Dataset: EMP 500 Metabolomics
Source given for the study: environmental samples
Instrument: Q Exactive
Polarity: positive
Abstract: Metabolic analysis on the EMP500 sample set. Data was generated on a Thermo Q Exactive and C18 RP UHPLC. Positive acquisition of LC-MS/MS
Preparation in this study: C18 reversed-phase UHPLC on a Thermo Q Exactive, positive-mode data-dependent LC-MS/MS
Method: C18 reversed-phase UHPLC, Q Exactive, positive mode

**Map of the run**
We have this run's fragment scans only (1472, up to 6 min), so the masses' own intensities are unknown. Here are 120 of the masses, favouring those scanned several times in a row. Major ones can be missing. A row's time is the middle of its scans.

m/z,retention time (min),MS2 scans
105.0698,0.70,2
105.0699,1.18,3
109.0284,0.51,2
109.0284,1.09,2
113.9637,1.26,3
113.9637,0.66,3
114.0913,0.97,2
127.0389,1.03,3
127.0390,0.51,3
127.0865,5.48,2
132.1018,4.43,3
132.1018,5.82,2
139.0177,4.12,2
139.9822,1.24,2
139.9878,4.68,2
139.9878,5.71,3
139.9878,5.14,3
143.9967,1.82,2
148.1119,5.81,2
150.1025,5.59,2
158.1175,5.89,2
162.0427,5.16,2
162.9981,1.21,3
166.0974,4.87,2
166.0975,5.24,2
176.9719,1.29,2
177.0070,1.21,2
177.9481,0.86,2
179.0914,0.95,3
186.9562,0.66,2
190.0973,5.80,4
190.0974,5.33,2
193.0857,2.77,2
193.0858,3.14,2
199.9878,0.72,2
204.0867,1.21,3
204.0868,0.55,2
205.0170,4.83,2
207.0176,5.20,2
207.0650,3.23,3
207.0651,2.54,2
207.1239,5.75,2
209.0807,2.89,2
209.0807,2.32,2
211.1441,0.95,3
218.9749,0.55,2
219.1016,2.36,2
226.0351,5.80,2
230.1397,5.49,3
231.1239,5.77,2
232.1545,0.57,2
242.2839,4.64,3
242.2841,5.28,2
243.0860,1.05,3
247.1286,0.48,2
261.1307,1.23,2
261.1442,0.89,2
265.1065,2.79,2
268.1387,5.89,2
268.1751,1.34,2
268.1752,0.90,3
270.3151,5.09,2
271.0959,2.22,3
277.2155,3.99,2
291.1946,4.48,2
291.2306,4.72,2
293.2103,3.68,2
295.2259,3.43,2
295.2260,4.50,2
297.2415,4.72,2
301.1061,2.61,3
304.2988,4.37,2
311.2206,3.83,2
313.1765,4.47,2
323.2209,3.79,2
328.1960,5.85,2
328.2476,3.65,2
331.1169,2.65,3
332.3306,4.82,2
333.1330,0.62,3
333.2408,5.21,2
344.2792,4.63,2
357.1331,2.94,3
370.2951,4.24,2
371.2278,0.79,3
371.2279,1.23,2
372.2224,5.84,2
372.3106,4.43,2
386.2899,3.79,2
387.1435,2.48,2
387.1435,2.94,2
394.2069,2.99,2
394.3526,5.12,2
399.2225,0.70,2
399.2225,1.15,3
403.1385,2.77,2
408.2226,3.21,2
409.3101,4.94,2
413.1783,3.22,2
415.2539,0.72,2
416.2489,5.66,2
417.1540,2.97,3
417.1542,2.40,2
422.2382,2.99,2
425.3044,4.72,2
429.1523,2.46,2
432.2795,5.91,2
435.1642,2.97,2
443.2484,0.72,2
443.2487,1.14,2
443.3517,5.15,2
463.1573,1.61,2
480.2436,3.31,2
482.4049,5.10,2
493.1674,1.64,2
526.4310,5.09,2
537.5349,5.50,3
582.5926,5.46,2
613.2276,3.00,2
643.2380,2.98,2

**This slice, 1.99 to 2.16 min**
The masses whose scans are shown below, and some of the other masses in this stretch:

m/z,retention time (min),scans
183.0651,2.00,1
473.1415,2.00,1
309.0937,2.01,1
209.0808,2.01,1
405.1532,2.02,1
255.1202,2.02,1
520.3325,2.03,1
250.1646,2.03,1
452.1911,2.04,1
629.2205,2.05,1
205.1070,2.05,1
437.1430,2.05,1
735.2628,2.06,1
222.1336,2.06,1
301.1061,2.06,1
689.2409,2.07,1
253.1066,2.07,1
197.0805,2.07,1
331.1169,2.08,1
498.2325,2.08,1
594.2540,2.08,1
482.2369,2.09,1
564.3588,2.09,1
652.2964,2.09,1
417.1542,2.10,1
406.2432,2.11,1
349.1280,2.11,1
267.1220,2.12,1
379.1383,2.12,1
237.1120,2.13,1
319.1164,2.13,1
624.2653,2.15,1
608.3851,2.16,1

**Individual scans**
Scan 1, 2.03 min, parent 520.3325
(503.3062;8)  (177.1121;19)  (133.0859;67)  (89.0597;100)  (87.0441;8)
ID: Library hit: undecaethylene glycol; C22H46O12; [M+NH4]+; OCCOCCOCCOCCOCCOCCOCCOCCOCCOCCOCCO.
Peak assignments:
- m/z 87.0441 C4H7O2+
- m/z 89.0597 C4H9O2+ (piece *CCOCCO)
- m/z 133.0859 C6H13O3+ (piece *CCOCCOCCO)
- m/z 177.1121 C8H17O4+ (piece *CCOCCOCCOCCO)
- m/z 503.3062 C22H47O12+ (loss of NH3)

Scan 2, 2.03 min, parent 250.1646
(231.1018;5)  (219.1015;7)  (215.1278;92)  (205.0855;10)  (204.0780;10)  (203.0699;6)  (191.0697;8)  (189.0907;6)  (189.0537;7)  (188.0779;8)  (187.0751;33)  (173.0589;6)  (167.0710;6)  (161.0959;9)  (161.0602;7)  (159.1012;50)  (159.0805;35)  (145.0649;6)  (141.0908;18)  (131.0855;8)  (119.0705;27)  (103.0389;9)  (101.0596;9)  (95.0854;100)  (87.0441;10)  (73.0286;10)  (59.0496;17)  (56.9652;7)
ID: Ion C11H24NO5+, likely [M+NH4]+ of C11H20O5; structure open.
Peak assignments:
- m/z 59.0496 C3H7O+
- m/z 73.0286 C3H5O2+
- m/z 87.0441 C4H7O2+
- m/z 95.0854 C7H11+
- m/z 101.0596 C5H9O2+
- m/z 103.0389 C4H7O3+
- m/z 119.0705 C5H11O3+
- m/z 131.0855 C10H11+
- m/z 141.0908 C8H13O2+
- m/z 159.1012 C8H15O3+ (loss of C3H9NO2)
- m/z 161.0959 C11H13O+
- m/z 215.1278 C11H19O4+ (loss of H2O + NH3)

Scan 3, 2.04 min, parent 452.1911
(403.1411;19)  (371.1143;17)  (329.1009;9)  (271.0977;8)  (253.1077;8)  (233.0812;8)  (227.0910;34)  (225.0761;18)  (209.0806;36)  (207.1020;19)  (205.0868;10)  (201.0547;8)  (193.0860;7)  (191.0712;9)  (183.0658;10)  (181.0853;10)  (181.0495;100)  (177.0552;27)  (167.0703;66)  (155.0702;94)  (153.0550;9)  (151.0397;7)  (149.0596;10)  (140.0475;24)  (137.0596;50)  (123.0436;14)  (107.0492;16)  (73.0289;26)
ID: Ion formula probably C22H30NO9+.
Peak assignments:
- m/z 73.0289 C3H5O2+
- m/z 107.0492 C7H7O+
- m/z 123.0436 C7H7O2+
- m/z 137.0596 C8H9O2+
- m/z 140.0475 C7H8O3+•
- m/z 149.0596 C9H9O2+
- m/z 151.0397 C8H7O3+
- m/z 153.0550 C8H9O3+
- m/z 155.0702 C8H11O3+
- m/z 167.0703 C9H11O3+
- m/z 177.0552 C10H9O3+
- m/z 181.0495 C9H9O4+
- m/z 181.0853 C10H13O3+
- m/z 183.0658 C9H11O4+
- m/z 191.0712 C11H11O3+
- m/z 193.0860 C11H13O3+
- m/z 201.0547 C12H9O3+
- m/z 205.0868 C12H13O3+
- m/z 207.1020 C12H15O3+
- m/z 209.0806 C11H13O4+
- m/z 225.0761 C11H13O5+
- m/z 227.0910 C11H15O5+
- m/z 233.0812 C13H13O4+
- m/z 253.1077 C13H17O5+
- m/z 271.0977 C16H15O4+
- m/z 371.1143 C20H19O7+
- m/z 403.1411 C21H23O8+

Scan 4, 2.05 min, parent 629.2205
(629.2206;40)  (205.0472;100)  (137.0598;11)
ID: Ion C30H38NaO13+, likely [M+Na]+ of C30H38O13; structure open.
Peak assignments:
- m/z 137.0598 C8H9O2+
- m/z 205.0472 C9H10NaO4+
- m/z 629.2206 C30H38NaO13+ precursor

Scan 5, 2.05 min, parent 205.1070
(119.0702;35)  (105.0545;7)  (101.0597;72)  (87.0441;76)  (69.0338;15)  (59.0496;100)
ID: Ion C9H17O5+, likely [M+H]+ of C9H16O5; structure open.
Peak assignments:
- m/z 59.0496 C3H7O+
- m/z 69.0338 C4H5O+
- m/z 87.0441 C4H7O2+
- m/z 101.0597 C5H9O2+
- m/z 105.0545 C4H9O3+
- m/z 119.0702 C5H11O3+ (loss of C4H6O2)
Candidates for C9H16O5 [M+H]+, with the chance of each:
- 11% [(2R)-4-methoxy-4-oxobutan-2-yl] (3R)-3-hydroxybutanoate, COC(=O)CC(C)OC(=O)CC(C)O (in silico)
- 89% other

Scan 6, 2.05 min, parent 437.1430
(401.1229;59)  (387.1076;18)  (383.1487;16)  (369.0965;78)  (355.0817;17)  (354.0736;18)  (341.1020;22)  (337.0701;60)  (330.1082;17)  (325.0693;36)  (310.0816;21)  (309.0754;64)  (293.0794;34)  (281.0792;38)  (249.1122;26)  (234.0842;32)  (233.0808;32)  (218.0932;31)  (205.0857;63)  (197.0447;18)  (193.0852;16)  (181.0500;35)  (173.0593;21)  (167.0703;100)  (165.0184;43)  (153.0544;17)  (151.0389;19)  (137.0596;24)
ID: Ion formula probably C21H25O10+.
Peak assignments:
- m/z 137.0596 C8H9O2+
- m/z 151.0389 C8H7O3+
- m/z 153.0544 C8H9O3+
- m/z 165.0184 C8H5O4+
- m/z 167.0703 C9H11O3+
- m/z 173.0593 C11H9O2+
- m/z 181.0500 C9H9O4+
- m/z 193.0852 C11H13O3+
- m/z 197.0447 C9H9O5+
- m/z 205.0857 C12H13O3+
- m/z 218.0932 C13H14O3+•
- m/z 233.0808 C13H13O4+
- m/z 249.1122 C14H17O4+
- m/z 293.0794 C18H13O4+
- m/z 309.0754 C18H13O5+
- m/z 325.0693 C18H13O6+
- m/z 330.1082 C18H18O6+•
- m/z 337.0701 C19H13O6+
- m/z 341.1020 C19H17O6+
- m/z 354.0736 C19H14O7+•
- m/z 355.0817 C19H15O7+
- m/z 369.0965 C20H17O7+
- m/z 387.1076 C20H19O8+
- m/z 401.1229 C21H21O8+ (loss of 2 H2O)

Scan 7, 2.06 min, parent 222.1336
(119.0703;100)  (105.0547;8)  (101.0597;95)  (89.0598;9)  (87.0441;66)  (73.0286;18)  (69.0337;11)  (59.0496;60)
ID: Elutes with scan 5, and together they fit one molecule, C9H16O5, as [M+H]+ there and [M+NH4]+ here. The ion is then C9H20NO5+.
Peak assignments:
- m/z 59.0496 C3H7O+
- m/z 69.0337 C4H5O+
- m/z 73.0286 C3H5O2+
- m/z 87.0441 C4H7O2+
- m/z 89.0598 C4H9O2+
- m/z 101.0597 C5H9O2+
- m/z 105.0547 C4H9O3+
- m/z 119.0703 C5H11O3+
Candidates for C9H16O5 [M+NH4]+, with the chance of each:
- 15% [(2R)-4-methoxy-4-oxobutan-2-yl] (3R)-3-hydroxybutanoate, COC(=O)CC(C)OC(=O)CC(C)O (in silico)
- 85% other

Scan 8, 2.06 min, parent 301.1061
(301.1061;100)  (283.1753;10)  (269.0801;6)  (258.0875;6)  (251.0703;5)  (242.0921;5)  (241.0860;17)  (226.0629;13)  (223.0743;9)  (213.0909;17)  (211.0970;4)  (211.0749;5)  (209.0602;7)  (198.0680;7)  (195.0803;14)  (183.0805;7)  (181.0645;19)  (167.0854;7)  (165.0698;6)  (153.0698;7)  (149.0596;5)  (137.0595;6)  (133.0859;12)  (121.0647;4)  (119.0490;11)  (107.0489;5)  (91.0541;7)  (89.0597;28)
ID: The ion is C17H17O5+.
Peak assignments:
- m/z 91.0541 C7H7+
- m/z 107.0489 C7H7O+
- m/z 119.0490 C8H7O+
- m/z 121.0647 C8H9O+
- m/z 137.0595 C8H9O2+
- m/z 149.0596 C9H9O2+
- m/z 153.0698 C12H9+
- m/z 165.0698 C13H9+
- m/z 167.0854 C13H11+
- m/z 181.0645 C13H9O+
- m/z 183.0805 C13H11O+
- m/z 195.0803 C14H11O+
- m/z 198.0680 C13H10O2+•
- m/z 209.0602 C14H9O2+ (loss of C3H8O3)
- m/z 211.0749 C14H11O2+ (loss of C3H6O3)
- m/z 213.0909 C14H13O2+ (loss of C3H4O3)
- m/z 223.0743 C15H11O2+ (loss of C2H6O3)
- m/z 226.0629 C14H10O3+•
- m/z 241.0860 C15H13O3+ (loss of C2H4O2)
- m/z 251.0703 C16H11O3+
- m/z 258.0875 C15H14O4+•
- m/z 269.0801 C16H13O4+ (loss of CH4O)
- m/z 301.1061 C17H17O5+ precursor

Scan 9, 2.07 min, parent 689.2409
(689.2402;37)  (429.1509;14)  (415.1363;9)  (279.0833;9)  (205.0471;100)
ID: Ion C32H42NaO15+, likely [M+Na]+ of C32H42O15; structure open.
Peak assignments:
- m/z 205.0471 C9H10NaO4+
- m/z 279.0833 C12H16NaO6+
- m/z 429.1509 C21H26NaO8+
- m/z 689.2402 C32H42NaO15+ precursor
Candidates for C32H42O15 [M+Na]+, with the chance of each:
- 13% COc1cc(C(O)C(CO)Oc2c(OC)cc(C(O)C(CO)Oc3c(OC)cc(C(O)C(O)CO)cc3OC)cc2OC)ccc1O (in silico)
- 87% other

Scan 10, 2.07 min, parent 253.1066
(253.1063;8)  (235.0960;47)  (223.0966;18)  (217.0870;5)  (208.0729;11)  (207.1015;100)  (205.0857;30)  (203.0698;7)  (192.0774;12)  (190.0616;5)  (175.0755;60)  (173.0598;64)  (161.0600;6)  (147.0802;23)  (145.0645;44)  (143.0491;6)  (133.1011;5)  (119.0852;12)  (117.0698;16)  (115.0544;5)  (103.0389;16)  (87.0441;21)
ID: Ion C13H17O5+, likely [M+H]+ of C13H16O5; structure open.
Peak assignments:
- m/z 87.0441 C4H7O2+
- m/z 103.0389 C4H7O3+
- m/z 115.0544 C9H7+
- m/z 117.0698 C9H9+
- m/z 119.0852 C9H11+
- m/z 133.1011 C10H13+
- m/z 143.0491 C10H7O+
- m/z 145.0645 C10H9O+
- m/z 147.0802 C10H11O+
- m/z 161.0600 C10H9O2+ (loss of C3H8O3)
- m/z 173.0598 C11H9O2+
- m/z 175.0755 C11H11O2+ (loss of C2H6O3)
- m/z 192.0774 C11H12O3+•
- m/z 203.0698 C12H11O3+
- m/z 205.0857 C12H13O3+ (loss of CH4O2)
- m/z 207.1015 C12H15O3+ (loss of CH2O2)
- m/z 208.0729 C11H12O4+•
- m/z 217.0870 C13H13O3+ (loss of 2 H2O)
- m/z 223.0966 C12H15O4+ (loss of CH2O)
- m/z 235.0960 C13H15O4+ (loss of H2O)
- m/z 253.1063 C13H17O5+ precursor
Candidates for C13H16O5 [M+H]+, with the chance of each:
- 13% COc1cc2c(c(OC)c1CO)C(=O)CCC2O (in silico)
- 7% methyl-7,8-dimethoxy-6-(hydroxymethyl)dihydroisocoumarin, COc1c(CO)cc2c(c1OC)C(=O)OC(C)C2
- 5% 2,3-bis(hydroxymethyl)-7-hydroxy-6-methoxy-1-tetralone, COc1cc2c(cc1O)C(=O)C(CO)C(CO)C2
- 75% other

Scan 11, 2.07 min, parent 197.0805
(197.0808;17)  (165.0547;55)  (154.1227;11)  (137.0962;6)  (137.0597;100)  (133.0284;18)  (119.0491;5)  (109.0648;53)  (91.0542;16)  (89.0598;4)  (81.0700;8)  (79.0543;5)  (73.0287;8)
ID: The ion is C10H13O4+.
Peak assignments:
- m/z 73.0287 C3H5O2+
- m/z 79.0543 C6H7+
- m/z 81.0700 C6H9+
- m/z 89.0598 C4H9O2+
- m/z 91.0542 C7H7+
- m/z 109.0648 C7H9O+ (loss of C3H4O3)
- m/z 119.0491 C8H7O+ (loss of C2H6O3)
- m/z 133.0284 C8H5O2+
- m/z 137.0597 C8H9O2+ (loss of C2H4O2)
- m/z 165.0547 C9H9O3+ (loss of CH4O)
- m/z 197.0808 C10H13O4+ precursor

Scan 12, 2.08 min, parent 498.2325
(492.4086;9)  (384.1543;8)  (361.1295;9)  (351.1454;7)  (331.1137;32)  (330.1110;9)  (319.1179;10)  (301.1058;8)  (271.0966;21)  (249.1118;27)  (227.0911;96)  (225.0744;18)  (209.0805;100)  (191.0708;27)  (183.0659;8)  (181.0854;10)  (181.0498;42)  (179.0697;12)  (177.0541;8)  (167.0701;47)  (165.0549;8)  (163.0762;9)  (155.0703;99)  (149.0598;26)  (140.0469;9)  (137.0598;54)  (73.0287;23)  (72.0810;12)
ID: Ion formula probably C24H36NO10+.
Peak assignments:
- m/z 73.0287 C3H5O2+
- m/z 137.0598 C8H9O2+
- m/z 149.0598 C9H9O2+
- m/z 155.0703 C8H11O3+
- m/z 163.0762 C10H11O2+
- m/z 165.0549 C9H9O3+
- m/z 167.0701 C9H11O3+
- m/z 177.0541 C10H9O3+
- m/z 179.0697 C10H11O3+
- m/z 181.0498 C9H9O4+
- m/z 181.0854 C10H13O3+
- m/z 183.0659 C9H11O4+
- m/z 191.0708 C11H11O3+
- m/z 209.0805 C11H13O4+
- m/z 225.0744 C11H13O5+
- m/z 227.0911 C11H15O5+
- m/z 249.1118 C14H17O4+
- m/z 271.0966 C16H15O4+
- m/z 319.1179 C17H19O6+
- m/z 351.1454 C18H23O7+

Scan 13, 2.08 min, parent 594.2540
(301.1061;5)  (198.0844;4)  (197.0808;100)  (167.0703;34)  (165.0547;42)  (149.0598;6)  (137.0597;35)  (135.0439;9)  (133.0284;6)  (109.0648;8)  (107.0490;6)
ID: Ion C29H40NO12+, likely [M+NH4]+ of C29H36O12; structure open. Class: Dibenzylbutane lignans.
Peak assignments:
- m/z 107.0490 C7H7O+
- m/z 109.0648 C7H9O+
- m/z 133.0284 C8H5O2+
- m/z 135.0439 C8H7O2+
- m/z 137.0597 C8H9O2+
- m/z 149.0598 C9H9O2+
- m/z 165.0547 C9H9O3+
- m/z 167.0703 C9H11O3+
- m/z 197.0808 C10H13O4+
- m/z 301.1061 C17H17O5+

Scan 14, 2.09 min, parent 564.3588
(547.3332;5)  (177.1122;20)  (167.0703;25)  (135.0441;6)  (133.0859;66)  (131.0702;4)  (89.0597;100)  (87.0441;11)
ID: Level 3: C24H50O13 | [M+NH4]+ | dodecaethylene glycol or isomer | OCCOCCOCCOCCOCCOCCOCCOCCOCCOCCOCCOCCO.
Peak assignments:
- m/z 87.0441 C4H7O2+
- m/z 89.0597 C4H9O2+
- m/z 131.0702 C6H11O3+
- m/z 133.0859 C6H13O3+
- m/z 177.1122 C8H17O4+
- m/z 547.3332 C24H51O13+ (loss of NH3)

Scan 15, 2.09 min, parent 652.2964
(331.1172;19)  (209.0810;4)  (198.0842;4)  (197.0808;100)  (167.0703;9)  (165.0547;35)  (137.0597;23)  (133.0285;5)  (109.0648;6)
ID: Ranked ion formulas (unconfirmed): C32H46NO13+, score 0.17.

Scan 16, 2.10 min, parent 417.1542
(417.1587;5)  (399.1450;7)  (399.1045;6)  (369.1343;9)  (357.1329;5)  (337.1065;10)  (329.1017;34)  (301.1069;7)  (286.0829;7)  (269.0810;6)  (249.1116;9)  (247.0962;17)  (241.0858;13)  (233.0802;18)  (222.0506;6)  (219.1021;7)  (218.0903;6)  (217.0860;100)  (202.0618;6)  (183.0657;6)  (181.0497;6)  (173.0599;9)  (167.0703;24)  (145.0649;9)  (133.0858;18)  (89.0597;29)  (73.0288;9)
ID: Ion formula probably C22H25O8+.
Peak assignments:
- m/z 73.0288 C3H5O2+
- m/z 89.0597 C4H9O2+
- m/z 133.0858 C6H13O3+
- m/z 145.0649 C10H9O+
- m/z 167.0703 C9H11O3+
- m/z 173.0599 C11H9O2+
- m/z 181.0497 C9H9O4+
- m/z 183.0657 C9H11O4+
- m/z 217.0860 C13H13O3+
- m/z 219.1021 C13H15O3+
- m/z 233.0802 C13H13O4+
- m/z 241.0858 C15H13O3+
- m/z 247.0962 C14H15O4+
- m/z 249.1116 C14H17O4+
- m/z 269.0810 C16H13O4+
- m/z 301.1069 C17H17O5+
- m/z 329.1017 C18H17O6+ (loss of C4H8O2)
- m/z 337.1065 C20H17O5+
- m/z 357.1329 C20H21O6+ (loss of C2H4O2)
- m/z 369.1343 C21H21O6+ (loss of CH4O2)
- m/z 399.1450 C22H23O7+ (loss of H2O)
- m/z 417.1587 C22H25O8+ precursor
Candidates for C22H24O8 [M+H]+, with the chance of each:
- 21% COc1cc(C2OCC3C(c4cc(OC)c5c(c4)OCO5)OCC23)cc(OC)c1O
- 3% COc1cc(C2c3c(cc(OC)c(O)c3OC)CC3COC(=O)C32)cc(OC)c1O
- 76% other

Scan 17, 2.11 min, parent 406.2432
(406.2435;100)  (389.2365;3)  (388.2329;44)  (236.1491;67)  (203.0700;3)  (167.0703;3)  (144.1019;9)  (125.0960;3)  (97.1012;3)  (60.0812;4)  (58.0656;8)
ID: Ion C19H36NO8+, likely [M+H]+ of C19H35NO8; structure open.
Peak assignments:
- m/z 58.0656 C3H8N+
- m/z 60.0812 C3H10N+
- m/z 97.1012 C7H13+
- m/z 125.0960 C8H13O+
- m/z 144.1019 C7H14NO2+
- m/z 167.0703 C9H11O3+
- m/z 203.0700 C12H11O3+
- m/z 236.1491 C10H22NO5+
- m/z 388.2329 C19H34NO7+ (loss of H2O)
- m/z 406.2435 C19H36NO8+ precursor

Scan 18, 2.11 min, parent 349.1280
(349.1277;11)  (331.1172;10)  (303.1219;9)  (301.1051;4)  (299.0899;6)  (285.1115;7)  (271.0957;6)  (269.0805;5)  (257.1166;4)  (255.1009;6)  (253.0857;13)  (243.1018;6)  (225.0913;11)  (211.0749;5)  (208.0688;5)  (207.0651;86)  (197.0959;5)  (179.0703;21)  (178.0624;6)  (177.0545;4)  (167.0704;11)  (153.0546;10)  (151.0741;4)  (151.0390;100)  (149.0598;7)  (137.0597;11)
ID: Ion C18H21O7+, likely [M+H]+ of C18H20O7; structure open.
Peak assignments:
- m/z 137.0597 C8H9O2+
- m/z 149.0598 C9H9O2+
- m/z 151.0390 C8H7O3+
- m/z 153.0546 C8H9O3+
- m/z 167.0704 C9H11O3+
- m/z 177.0545 C10H9O3+
- m/z 179.0703 C10H11O3+
- m/z 197.0959 C14H13O+
- m/z 207.0651 C11H11O4+
- m/z 211.0749 C14H11O2+
- m/z 225.0913 C15H13O2+
- m/z 243.1018 C15H15O3+
- m/z 253.0857 C16H13O3+
- m/z 255.1009 C16H15O3+ (loss of C2H6O4)
- m/z 257.1166 C16H17O3+ (loss of C2H4O4)
- m/z 269.0805 C16H13O4+
- m/z 271.0957 C16H15O4+ (loss of C2H6O3)
- m/z 285.1115 C17H17O4+ (loss of CH2O2 + H2O)
- m/z 299.0899 C17H15O5+
- m/z 301.1051 C17H17O5+ (loss of CH4O2)
- m/z 303.1219 C17H19O5+ (loss of CH2O2)
- m/z 331.1172 C18H19O6+ (loss of H2O)
- m/z 349.1277 C18H21O7+ precursor
Candidates for C18H20O7 [M+H]+, with the chance of each:
- 12% COc1cc(C(=O)C(CO)c2cc(OC)c(O)c(OC)c2)ccc1O
- 88% other

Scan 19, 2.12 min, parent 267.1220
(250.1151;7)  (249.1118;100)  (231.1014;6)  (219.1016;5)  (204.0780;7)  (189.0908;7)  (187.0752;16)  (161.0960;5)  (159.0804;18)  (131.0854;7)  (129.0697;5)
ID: Ion C14H19O5+, likely [M+H]+ of C14H18O5; structure open.
Peak assignments:
- m/z 129.0697 C10H9+
- m/z 131.0854 C10H11+
- m/z 159.0804 C11H11O+
- m/z 161.0960 C11H13O+
- m/z 187.0752 C12H11O2+
- m/z 189.0908 C12H13O2+ (loss of C2H6O3)
- m/z 219.1016 C13H15O3+ (loss of CH4O2)
- m/z 231.1014 C14H15O3+ (loss of 2 H2O)
- m/z 249.1118 C14H17O4+ (loss of H2O)

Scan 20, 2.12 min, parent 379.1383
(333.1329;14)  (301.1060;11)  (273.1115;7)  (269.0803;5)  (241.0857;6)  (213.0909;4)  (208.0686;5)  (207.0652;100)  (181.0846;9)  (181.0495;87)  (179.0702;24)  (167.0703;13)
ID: Ion C19H23O8+, likely [M+H]+ of C19H22O8; structure open.
Peak assignments:
- m/z 167.0703 C9H11O3+
- m/z 179.0702 C10H11O3+
- m/z 181.0495 C9H9O4+
- m/z 207.0652 C11H11O4+
- m/z 213.0909 C14H13O2+
- m/z 241.0857 C15H13O3+
- m/z 269.0803 C16H13O4+
- m/z 273.1115 C16H17O4+
- m/z 301.1060 C17H17O5+ (loss of C2H6O3)
- m/z 333.1329 C18H21O6+ (loss of CH2O2)
Candidates for C19H22O8 [M+H]+, with the chance of each:
- 19% COc1cc(C(=O)C(CO)c2cc(OC)c(O)c(OC)c2)cc(OC)c1O
- 7% COc1cc(C(=O)C(CO)Oc2c(OC)cccc2OC)cc(OC)c1O
- 74% other

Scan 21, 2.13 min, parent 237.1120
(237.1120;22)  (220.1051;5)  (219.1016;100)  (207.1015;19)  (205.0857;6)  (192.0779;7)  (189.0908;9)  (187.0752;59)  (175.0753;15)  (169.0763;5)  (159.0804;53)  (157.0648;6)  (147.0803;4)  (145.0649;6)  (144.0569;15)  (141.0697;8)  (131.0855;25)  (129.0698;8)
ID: Ion C13H17O4+, likely [M+H]+ of C13H16O4; structure open.
Peak assignments:
- m/z 129.0698 C10H9+
- m/z 131.0855 C10H11+
- m/z 141.0697 C11H9+
- m/z 144.0569 C10H8O+•
- m/z 145.0649 C10H9O+ (loss of C3H8O3)
- m/z 147.0803 C10H11O+ (loss of C3H6O3)
- m/z 157.0648 C11H9O+
- m/z 159.0804 C11H11O+ (loss of C2H6O3)
- m/z 175.0753 C11H11O2+ (loss of C2H6O2)
- m/z 187.0752 C12H11O2+
- m/z 189.0908 C12H13O2+ (loss of CH4O2)
- m/z 205.0857 C12H13O3+ (loss of CH4O)
- m/z 207.1015 C12H15O3+ (loss of CH2O)
- m/z 219.1016 C13H15O3+ (loss of H2O)
- m/z 237.1120 C13H17O4+ precursor
Candidates for C13H16O4 [M+H]+, with the chance of each:
- 32% COc1cc(C2OCC3COCC32)ccc1O
- 11% COc1cc(C23COCC2COC3)ccc1O
- 57% other

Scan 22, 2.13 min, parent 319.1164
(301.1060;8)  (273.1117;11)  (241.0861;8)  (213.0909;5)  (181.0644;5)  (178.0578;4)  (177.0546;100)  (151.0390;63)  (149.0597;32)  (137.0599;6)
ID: Ion C17H19O6+, likely [M+H]+ of C17H18O6; structure open.
Peak assignments:
- m/z 137.0599 C8H9O2+
- m/z 149.0597 C9H9O2+
- m/z 151.0390 C8H7O3+
- m/z 177.0546 C10H9O3+
- m/z 181.0644 C13H9O+
- m/z 213.0909 C14H13O2+
- m/z 241.0861 C15H13O3+ (loss of C2H6O3)
- m/z 273.1117 C16H17O4+ (loss of CH2O2)
- m/z 301.1060 C17H17O5+ (loss of H2O)
Candidates for C17H18O6 [M+H]+, with the chance of each:
- 41% COc1cc(C(=O)C(CO)c2ccc(O)c(OC)c2)ccc1O
- 18% Erone, COc1cc(C(=O)C(CO)Oc2ccccc2OC)ccc1O
- 7% COc1ccc(C(=O)C(O)Cc2ccc(O)c(OC)c2)c(O)c1
- 4% COc1ccc(O)c(C(=O)C(CO)c2ccc(OC)c(O)c2)c1
- 30% other

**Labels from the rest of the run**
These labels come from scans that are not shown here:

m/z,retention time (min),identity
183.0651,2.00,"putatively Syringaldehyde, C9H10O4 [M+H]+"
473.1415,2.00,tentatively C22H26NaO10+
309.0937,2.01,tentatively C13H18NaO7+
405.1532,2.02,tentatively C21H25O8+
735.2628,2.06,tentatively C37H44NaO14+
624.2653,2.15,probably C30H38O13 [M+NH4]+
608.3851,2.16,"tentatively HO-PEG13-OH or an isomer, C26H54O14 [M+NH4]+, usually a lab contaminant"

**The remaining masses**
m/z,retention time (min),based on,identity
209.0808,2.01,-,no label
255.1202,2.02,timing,probably [M+Na]+ of the molecule that gives 250.1646 (C11H20O5)
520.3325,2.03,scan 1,"putatively undecaethylene glycol, C22H46O12 [M+NH4]+, usually a lab contaminant"
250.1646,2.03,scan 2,probably C11H20O5 [M+NH4]+
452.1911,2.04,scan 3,tentatively C22H30NO9+
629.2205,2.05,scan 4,probably C30H38O13 [M+Na]+
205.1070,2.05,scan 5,probably C9H16O5 [M+H]+
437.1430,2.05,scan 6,tentatively C21H25O10+
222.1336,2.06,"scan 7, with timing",probably [M+NH4]+ of the molecule that gives 205.1070 (C9H16O5)
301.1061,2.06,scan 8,C17H17O5+
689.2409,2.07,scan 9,probably C32H42O15 [M+Na]+
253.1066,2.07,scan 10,probably C13H16O5 [M+H]+
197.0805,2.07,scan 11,C10H13O4+
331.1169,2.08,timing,probably [M+H-H2O]+ of the molecule that gives 349.1280 (C18H20O7)
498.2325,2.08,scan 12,tentatively C24H36NO10+
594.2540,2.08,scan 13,probably C29H36O12 [M+NH4]+
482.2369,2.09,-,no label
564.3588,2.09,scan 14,"tentatively dodecaethylene glycol or an isomer, C24H50O13 [M+NH4]+, usually a lab contaminant"
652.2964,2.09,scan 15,no label
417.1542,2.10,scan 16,tentatively C22H25O8+
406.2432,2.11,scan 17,probably C19H35NO8 [M+H]+
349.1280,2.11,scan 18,probably C18H20O7 [M+H]+
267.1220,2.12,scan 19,probably C14H18O5 [M+H]+
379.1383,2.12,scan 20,probably C19H22O8 [M+H]+
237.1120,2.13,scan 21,probably C13H16O4 [M+H]+
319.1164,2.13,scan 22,probably C17H18O6 [M+H]+

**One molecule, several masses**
- At 2.03 min, 2 masses probably come from one molecule, C11H20O5: 250.1646 [M+NH4]+ and 255.1202 [M+Na]+.
- At 2.05 min, 2 masses probably come from one molecule, C9H16O5: 205.1070 [M+H]+ and 222.1336 [M+NH4]+.
- At 2.11 min, 2 masses probably come from one molecule, C18H20O7: 349.1280 [M+H]+ and 331.1169 [M+H-H2O]+.